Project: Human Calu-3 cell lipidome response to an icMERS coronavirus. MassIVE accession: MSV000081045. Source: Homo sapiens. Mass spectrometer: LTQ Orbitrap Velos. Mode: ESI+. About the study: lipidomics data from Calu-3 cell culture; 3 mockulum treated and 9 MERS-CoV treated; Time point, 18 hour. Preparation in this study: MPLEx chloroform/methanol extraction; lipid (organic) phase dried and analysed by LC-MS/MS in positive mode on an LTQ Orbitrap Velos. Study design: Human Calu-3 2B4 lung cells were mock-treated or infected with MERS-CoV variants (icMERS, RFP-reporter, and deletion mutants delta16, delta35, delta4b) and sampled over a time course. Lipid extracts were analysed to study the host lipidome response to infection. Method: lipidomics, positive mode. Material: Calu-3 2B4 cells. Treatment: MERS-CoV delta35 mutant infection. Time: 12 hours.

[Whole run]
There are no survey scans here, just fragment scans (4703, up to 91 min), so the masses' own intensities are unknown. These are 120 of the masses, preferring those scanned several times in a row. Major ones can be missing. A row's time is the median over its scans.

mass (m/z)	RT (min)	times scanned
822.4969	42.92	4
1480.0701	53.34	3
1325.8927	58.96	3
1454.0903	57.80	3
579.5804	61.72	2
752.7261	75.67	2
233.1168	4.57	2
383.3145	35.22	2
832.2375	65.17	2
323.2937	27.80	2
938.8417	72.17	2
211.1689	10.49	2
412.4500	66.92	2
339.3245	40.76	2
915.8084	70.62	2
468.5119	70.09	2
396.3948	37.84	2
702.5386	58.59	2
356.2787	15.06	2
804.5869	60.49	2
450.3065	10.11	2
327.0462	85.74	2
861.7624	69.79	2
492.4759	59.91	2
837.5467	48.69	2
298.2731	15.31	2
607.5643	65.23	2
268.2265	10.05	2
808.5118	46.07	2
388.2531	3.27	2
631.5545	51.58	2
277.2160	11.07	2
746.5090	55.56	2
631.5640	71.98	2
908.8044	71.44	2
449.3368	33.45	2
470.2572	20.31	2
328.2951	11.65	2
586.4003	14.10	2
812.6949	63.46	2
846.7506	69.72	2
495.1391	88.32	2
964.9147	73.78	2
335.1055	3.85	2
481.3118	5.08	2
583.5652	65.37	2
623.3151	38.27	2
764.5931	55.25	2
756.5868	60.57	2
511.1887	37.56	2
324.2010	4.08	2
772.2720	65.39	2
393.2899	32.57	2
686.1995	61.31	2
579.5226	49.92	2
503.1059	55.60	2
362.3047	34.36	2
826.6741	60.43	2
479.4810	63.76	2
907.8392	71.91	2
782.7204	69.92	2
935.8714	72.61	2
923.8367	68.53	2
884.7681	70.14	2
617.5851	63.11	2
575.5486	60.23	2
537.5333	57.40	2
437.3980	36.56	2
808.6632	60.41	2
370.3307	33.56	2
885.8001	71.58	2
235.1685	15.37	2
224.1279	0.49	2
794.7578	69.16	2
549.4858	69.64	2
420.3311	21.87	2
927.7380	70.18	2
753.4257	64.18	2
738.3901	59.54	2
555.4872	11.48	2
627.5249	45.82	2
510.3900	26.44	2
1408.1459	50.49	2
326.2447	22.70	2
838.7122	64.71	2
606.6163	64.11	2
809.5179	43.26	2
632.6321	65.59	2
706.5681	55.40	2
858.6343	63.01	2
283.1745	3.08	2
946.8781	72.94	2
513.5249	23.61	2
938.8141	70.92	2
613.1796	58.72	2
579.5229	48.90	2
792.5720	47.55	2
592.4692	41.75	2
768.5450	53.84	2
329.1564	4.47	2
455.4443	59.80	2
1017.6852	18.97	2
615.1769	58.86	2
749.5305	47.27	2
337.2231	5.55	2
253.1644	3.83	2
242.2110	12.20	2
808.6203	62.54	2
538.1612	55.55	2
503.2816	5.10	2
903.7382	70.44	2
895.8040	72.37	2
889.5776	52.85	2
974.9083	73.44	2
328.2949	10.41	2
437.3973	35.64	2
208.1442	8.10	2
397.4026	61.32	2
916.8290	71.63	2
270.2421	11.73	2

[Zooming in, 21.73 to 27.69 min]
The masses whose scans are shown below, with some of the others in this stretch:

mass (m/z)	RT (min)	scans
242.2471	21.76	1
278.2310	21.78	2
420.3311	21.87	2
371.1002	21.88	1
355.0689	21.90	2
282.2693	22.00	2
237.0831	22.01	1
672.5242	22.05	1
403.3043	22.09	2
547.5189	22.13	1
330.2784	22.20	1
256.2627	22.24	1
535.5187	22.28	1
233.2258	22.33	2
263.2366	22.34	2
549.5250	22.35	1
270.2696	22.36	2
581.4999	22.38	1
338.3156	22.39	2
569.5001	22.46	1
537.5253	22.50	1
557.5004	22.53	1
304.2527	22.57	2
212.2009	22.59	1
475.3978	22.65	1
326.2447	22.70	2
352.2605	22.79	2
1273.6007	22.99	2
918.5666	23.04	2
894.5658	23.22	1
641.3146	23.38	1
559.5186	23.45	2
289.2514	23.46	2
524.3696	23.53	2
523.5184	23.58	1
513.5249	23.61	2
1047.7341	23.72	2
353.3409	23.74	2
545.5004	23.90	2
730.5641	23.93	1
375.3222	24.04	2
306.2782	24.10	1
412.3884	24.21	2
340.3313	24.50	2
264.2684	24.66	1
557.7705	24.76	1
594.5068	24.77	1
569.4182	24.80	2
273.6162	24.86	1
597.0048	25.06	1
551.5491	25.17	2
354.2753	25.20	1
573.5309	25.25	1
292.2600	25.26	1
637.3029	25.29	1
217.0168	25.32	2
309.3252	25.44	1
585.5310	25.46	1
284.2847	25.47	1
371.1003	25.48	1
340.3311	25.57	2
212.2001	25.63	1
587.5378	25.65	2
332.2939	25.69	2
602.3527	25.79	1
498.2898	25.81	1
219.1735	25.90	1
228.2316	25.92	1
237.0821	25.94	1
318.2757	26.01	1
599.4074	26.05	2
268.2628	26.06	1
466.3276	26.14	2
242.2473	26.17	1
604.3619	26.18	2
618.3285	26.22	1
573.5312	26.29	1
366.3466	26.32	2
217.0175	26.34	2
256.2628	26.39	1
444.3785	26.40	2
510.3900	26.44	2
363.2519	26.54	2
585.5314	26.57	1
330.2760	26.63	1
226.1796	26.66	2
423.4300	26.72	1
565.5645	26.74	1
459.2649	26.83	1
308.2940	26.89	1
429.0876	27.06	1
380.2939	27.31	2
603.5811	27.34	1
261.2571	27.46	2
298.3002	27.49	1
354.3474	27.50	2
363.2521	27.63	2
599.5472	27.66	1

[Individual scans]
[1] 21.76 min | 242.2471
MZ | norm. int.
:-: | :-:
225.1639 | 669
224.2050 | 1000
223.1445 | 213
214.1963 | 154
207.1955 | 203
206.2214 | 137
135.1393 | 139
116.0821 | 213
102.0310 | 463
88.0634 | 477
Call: Best ion formula, uncertain: C15H32NO+. Some main peaks are unassigned, so the spectrum may be mixed.

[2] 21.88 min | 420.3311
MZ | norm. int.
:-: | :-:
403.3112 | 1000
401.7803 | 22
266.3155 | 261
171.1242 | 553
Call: Best ion formula, uncertain: C22H46NO6+. This scan alone may not settle the call. Some main peaks are unassigned, so the spectrum may be mixed.

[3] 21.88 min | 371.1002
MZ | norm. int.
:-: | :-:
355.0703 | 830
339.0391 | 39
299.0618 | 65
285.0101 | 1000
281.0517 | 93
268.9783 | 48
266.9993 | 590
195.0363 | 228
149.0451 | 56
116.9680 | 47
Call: Likely siloxane background ion. (p = 0.95)

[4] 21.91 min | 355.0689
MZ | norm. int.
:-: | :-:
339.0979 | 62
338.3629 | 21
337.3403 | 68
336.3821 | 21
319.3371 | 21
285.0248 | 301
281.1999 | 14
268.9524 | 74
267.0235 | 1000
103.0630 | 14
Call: Likely siloxane background ion. This scan alone may not settle the call. (p = 0.93)

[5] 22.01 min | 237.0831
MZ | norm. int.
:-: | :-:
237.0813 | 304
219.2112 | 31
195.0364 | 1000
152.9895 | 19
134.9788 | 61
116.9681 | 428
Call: Likely inorganic or metal-containing ion. (p = 0.93)

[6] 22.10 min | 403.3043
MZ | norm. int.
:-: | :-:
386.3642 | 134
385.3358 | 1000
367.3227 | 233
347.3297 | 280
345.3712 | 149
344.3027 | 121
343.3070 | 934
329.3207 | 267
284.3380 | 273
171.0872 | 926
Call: Best ion formula, uncertain: C22H43O6+. This scan alone may not settle the call. Some main peaks are unassigned, so the spectrum may be mixed.

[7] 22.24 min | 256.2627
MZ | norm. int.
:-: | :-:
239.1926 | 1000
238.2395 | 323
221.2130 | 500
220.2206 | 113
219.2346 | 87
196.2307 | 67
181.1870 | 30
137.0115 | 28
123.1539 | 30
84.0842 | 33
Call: Best ion formula, uncertain: C16H34NO+. Some main peaks are unassigned, so the spectrum may be mixed.

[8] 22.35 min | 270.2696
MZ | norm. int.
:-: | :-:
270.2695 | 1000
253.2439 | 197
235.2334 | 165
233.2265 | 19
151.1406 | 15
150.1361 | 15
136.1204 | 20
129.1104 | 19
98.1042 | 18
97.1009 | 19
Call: Mass differences fit NH3 to 253.2439, H2O + NH3 to 235.2334.

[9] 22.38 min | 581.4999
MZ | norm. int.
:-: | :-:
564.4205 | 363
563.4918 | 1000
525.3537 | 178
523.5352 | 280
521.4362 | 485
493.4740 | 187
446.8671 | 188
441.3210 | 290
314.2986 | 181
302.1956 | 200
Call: Best ion formula, uncertain: C36H66N2NaO2+. This ion alone may not settle the call.

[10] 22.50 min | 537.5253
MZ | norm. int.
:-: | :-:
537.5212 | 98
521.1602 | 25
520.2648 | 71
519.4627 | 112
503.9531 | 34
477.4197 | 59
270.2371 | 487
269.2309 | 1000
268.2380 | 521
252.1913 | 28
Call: Best ion formula, uncertain: C34H67N2O2+. The selected precursor is its M+2 isotope peak.

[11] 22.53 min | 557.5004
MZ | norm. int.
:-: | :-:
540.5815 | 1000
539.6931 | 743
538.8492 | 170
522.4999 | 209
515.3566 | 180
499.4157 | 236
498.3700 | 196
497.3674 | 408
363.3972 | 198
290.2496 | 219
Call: Best ion formula, uncertain: C34H66N2NaO2+. This ion alone may not settle the call. Some main peaks are unassigned, so the spectrum may be mixed.

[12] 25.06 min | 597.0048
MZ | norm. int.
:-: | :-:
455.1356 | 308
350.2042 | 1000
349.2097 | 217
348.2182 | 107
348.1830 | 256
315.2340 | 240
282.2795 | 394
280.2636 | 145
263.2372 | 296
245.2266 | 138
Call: Not annotated.

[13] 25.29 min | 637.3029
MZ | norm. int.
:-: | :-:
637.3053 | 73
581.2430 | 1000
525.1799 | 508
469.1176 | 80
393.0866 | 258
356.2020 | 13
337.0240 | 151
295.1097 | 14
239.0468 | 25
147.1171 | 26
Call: Formula candidates: C27H50NaO15+, score 0.32. Mass differences fit C4H8 to 581.2430.

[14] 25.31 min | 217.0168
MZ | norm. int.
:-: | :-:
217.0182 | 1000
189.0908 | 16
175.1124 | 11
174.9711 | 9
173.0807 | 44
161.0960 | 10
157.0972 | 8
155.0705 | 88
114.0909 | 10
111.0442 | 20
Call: Mass differences fit C3H6 to 174.9711. By mass alone: 111.0442 C6H7O2+.

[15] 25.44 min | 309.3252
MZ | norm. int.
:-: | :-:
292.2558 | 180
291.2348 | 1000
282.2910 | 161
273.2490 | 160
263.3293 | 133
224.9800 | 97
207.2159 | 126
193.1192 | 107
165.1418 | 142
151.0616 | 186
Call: Best ion formula, uncertain: C20H41N2+. This ion alone may not settle the call.

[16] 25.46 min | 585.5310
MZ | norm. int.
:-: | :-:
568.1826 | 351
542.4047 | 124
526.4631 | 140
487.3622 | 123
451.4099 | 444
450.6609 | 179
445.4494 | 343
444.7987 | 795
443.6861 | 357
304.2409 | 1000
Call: Ion formula C36H70N2NaO2+; adduct and structure open. This ion alone may not settle the call. Some main peaks are unassigned, so the spectrum may be mixed.

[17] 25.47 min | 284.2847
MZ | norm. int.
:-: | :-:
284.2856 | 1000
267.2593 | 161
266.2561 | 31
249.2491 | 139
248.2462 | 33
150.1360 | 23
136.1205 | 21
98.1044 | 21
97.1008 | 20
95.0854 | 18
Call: Mass differences fit NH3 to 267.2593, H2O + NH3 to 249.2491.

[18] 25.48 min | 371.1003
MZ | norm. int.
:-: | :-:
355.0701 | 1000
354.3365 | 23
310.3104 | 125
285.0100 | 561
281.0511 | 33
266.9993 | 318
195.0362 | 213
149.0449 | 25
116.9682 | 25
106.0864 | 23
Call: Likely siloxane background ion. (p = 0.95)

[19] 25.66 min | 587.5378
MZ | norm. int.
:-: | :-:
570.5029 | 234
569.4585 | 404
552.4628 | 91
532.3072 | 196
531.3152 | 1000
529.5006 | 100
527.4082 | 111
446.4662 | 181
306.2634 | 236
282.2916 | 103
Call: Best ion formula, uncertain: C39H71O3+. This ion alone may not settle the call. Some main peaks are unassigned, so the spectrum may be mixed.

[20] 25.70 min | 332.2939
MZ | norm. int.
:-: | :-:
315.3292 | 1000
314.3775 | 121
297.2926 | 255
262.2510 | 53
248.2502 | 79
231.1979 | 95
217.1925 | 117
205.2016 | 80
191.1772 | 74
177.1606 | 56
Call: Ion formula C22H38NO+; adduct and structure open. This scan alone may not settle the call. Some main peaks are unassigned, so the spectrum may be mixed.

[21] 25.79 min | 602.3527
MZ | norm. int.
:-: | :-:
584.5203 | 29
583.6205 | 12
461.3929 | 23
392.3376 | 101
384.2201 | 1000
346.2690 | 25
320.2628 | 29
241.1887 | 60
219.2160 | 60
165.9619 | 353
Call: Best ion formula, uncertain: C34H49N3NaO5+. This scan alone may not settle the call.

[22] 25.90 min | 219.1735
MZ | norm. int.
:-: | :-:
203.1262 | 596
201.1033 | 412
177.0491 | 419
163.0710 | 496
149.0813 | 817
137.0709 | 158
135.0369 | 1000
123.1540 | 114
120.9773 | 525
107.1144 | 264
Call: Best ion formula, uncertain: C15H23O+. This scan alone may not settle the call. Some main peaks are unassigned, so the spectrum may be mixed.

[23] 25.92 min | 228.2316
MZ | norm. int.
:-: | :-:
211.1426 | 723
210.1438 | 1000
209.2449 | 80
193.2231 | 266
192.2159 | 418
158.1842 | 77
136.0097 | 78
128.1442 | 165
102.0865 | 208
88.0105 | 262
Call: Best ion formula, uncertain: C14H30NO+. This scan alone may not settle the call. Some main peaks are unassigned, so the spectrum may be mixed.

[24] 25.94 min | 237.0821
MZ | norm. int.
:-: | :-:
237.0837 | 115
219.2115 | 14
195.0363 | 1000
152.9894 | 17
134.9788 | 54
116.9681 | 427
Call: Likely inorganic or metal-containing ion. (p = 0.93)

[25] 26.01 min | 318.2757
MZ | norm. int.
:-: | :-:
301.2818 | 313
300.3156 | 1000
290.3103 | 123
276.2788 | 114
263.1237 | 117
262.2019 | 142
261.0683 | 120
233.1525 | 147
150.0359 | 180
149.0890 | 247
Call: Best ion formula, uncertain: C19H37NNaO+. This ion alone may not settle the call.

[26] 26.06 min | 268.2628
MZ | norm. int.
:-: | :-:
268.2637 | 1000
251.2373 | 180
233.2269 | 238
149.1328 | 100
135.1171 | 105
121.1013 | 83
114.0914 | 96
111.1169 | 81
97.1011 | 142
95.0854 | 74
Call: Probably FA 17:1 amide, C17H33NO, as [M+H]+. (p = 0.81).
Fragment ions: 95.0854 C7H11+; 97.1011 C7H13+; 111.1169 C8H15+; 114.0914 C6H12NO+; 121.1013 C9H13+; 135.1171 C10H15+; 233.2269 C17H29+; 251.2373 C17H31O+; 268.2637 C17H34NO+ (precursor)

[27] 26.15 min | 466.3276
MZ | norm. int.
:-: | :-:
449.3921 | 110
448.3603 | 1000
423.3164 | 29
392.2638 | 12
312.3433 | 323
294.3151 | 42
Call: Ion formula C23H49NO6P+; adduct and structure open. This scan alone may not settle the call. Some main peaks are unassigned, so the spectrum may be mixed.

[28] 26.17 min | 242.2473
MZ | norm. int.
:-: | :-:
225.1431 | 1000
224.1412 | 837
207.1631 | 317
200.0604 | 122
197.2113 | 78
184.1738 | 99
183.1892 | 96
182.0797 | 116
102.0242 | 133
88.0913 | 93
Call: Best ion formula, uncertain: C15H32NO+. This scan alone may not settle the call. Some main peaks are unassigned, so the spectrum may be mixed.

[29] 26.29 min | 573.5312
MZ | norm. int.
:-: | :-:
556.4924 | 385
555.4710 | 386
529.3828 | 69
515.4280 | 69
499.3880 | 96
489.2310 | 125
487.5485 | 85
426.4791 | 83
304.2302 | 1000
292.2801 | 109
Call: Ion formula C35H70N2NaO2+; adduct and structure open. This ion alone may not settle the call. Some main peaks are unassigned, so the spectrum may be mixed.

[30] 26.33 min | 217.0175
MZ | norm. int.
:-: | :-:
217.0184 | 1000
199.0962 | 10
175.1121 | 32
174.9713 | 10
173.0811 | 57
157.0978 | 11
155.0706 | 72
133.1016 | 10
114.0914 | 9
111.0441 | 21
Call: Mass differences fit C3H6 to 174.9713. By mass alone: 111.0441 C6H7O2+.

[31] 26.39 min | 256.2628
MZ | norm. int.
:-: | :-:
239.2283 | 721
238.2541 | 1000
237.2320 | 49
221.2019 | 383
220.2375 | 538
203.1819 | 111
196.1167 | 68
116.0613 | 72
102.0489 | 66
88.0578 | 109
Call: Best ion formula, uncertain: C16H34NO+. Some main peaks are unassigned, so the spectrum may be mixed.

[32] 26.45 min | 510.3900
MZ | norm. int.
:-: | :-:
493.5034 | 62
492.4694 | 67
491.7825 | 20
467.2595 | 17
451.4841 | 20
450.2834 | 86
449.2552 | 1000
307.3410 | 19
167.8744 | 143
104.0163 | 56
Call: Best ion formula, uncertain: C26H57NO6P+. Some main peaks are unassigned, so the spectrum may be mixed.

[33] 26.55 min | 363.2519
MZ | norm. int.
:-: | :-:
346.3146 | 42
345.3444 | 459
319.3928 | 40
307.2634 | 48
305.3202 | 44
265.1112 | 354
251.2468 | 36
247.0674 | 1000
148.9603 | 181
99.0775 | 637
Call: Best ion formula, uncertain: C22H35O4+. Some main peaks are unassigned, so the spectrum may be mixed.

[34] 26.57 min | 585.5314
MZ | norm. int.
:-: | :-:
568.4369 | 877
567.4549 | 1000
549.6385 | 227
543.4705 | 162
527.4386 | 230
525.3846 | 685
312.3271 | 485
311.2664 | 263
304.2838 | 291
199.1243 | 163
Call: Ion formula C36H70N2NaO2+; adduct and structure open. This ion alone may not settle the call. Some main peaks are unassigned, so the spectrum may be mixed.

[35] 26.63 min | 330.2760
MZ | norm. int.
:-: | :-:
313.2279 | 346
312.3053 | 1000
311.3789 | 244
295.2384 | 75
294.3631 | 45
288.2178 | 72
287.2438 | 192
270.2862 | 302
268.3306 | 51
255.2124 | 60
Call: Ion formula C20H37NNaO+; adduct and structure open. This ion alone may not settle the call.

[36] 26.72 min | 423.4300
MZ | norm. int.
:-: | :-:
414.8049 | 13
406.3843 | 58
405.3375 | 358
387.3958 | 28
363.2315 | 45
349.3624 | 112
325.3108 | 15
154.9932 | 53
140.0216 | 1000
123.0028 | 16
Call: Best ion formula, uncertain: C27H55N2O+. This scan alone may not settle the call. Some main peaks are unassigned, so the spectrum may be mixed.

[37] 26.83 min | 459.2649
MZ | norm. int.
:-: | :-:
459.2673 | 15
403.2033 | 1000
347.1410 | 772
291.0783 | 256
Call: Best ion formula, uncertain: C27H40O4P+. (p = 0.54).
Fragment ions: 291.0783 C15H16O4P+; 347.1410 C19H24O4P+; 403.2033 C23H32O4P+; 459.2673 C27H40O4P+ (precursor)

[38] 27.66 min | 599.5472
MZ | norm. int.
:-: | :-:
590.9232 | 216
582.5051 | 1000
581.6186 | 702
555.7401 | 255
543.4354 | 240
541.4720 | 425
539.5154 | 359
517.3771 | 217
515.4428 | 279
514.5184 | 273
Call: No confident match or formula.

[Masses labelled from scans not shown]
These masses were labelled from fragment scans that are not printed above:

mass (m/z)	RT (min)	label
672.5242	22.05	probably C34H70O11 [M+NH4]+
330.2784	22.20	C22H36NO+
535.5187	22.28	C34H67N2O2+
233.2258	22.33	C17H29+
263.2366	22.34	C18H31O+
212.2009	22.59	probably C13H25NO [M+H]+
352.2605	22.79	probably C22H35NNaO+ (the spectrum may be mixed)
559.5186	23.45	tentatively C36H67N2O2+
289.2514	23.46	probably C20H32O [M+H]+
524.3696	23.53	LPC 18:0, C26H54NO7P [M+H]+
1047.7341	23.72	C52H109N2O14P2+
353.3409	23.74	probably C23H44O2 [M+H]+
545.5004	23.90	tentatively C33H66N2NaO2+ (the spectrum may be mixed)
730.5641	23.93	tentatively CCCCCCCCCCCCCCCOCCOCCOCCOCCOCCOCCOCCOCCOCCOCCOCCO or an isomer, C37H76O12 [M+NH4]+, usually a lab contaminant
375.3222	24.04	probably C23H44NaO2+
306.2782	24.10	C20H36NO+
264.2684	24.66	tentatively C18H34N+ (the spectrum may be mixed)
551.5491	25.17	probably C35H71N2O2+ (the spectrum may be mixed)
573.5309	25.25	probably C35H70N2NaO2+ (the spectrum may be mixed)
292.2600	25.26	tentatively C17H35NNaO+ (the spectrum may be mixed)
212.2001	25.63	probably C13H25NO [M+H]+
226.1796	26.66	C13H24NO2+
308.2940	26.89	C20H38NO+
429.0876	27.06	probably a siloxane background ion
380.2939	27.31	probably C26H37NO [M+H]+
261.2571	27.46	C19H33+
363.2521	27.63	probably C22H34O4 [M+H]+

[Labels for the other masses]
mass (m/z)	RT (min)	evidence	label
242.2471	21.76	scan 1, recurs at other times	tentatively C15H32NO+ (the spectrum may be mixed) (perhaps background, or a peak's tail)
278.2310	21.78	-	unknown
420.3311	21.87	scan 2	tentatively C22H46NO6+ (the spectrum may be mixed)
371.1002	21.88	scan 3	probably a siloxane background ion
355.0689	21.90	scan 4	probably a siloxane background ion
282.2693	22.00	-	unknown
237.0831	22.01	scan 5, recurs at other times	probably an inorganic or metal-containing ion (perhaps background, or a peak's tail)
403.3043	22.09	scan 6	tentatively C22H43O6+ (the spectrum may be mixed)
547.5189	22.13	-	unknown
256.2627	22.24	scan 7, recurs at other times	tentatively C16H34NO+ (the spectrum may be mixed) (perhaps background, or a peak's tail)
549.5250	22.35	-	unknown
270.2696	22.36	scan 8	unknown
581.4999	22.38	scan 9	tentatively C36H66N2NaO2+
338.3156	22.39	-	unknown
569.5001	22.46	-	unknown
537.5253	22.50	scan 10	perhaps an isotope peak of C34H67N2O2+
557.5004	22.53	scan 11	tentatively C34H66N2NaO2+ (the spectrum may be mixed)
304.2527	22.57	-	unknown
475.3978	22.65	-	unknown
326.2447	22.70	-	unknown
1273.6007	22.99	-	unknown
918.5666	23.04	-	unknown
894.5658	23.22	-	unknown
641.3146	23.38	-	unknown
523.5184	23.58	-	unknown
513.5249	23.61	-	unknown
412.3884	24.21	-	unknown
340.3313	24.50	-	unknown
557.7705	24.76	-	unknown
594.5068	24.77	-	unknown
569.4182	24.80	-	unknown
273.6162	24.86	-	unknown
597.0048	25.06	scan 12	unknown
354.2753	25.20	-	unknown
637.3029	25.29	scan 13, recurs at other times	unknown (perhaps background, or a peak's tail)
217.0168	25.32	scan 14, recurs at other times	unknown (perhaps background, or a peak's tail)
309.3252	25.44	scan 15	tentatively C20H41N2+
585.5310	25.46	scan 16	probably C36H70N2NaO2+ (the spectrum may be mixed)
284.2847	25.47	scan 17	unknown
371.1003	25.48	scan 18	probably a siloxane background ion
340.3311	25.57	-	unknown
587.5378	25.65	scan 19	tentatively C39H71O3+ (the spectrum may be mixed)
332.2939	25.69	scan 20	probably C22H38NO+ (the spectrum may be mixed)
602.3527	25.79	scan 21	tentatively C34H49N3NaO5+
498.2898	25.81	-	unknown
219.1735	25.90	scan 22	tentatively C15H23O+ (the spectrum may be mixed)
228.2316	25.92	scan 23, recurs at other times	tentatively C14H30NO+ (the spectrum may be mixed) (perhaps background, or a peak's tail)
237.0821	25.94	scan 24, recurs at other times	probably an inorganic or metal-containing ion (perhaps background, or a peak's tail)
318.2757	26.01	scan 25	tentatively C19H37NNaO+
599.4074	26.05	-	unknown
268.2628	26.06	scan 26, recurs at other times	likely FA 17:1 amide, C17H33NO [M+H]+, usually a lab contaminant (perhaps background, or a peak's tail)
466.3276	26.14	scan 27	probably C23H49NO6P+ (the spectrum may be mixed)
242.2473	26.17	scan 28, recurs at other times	tentatively C15H32NO+ (the spectrum may be mixed) (perhaps background, or a peak's tail)
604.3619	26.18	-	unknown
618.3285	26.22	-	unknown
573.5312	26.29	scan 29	probably C35H70N2NaO2+ (the spectrum may be mixed)
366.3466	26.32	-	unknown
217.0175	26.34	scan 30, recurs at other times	unknown (perhaps background, or a peak's tail)
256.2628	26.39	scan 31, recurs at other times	tentatively C16H34NO+ (the spectrum may be mixed) (perhaps background, or a peak's tail)
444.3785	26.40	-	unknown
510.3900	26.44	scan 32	tentatively C26H57NO6P+ (the spectrum may be mixed)
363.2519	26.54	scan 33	tentatively C22H35O4+ (the spectrum may be mixed)
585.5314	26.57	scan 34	probably C36H70N2NaO2+ (the spectrum may be mixed)
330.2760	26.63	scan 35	probably C20H37NNaO+
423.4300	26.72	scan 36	tentatively C27H55N2O+ (the spectrum may be mixed)
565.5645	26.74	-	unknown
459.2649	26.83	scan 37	tentatively C27H40O4P+
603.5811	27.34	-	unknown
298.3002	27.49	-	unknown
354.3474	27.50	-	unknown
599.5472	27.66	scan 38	unknown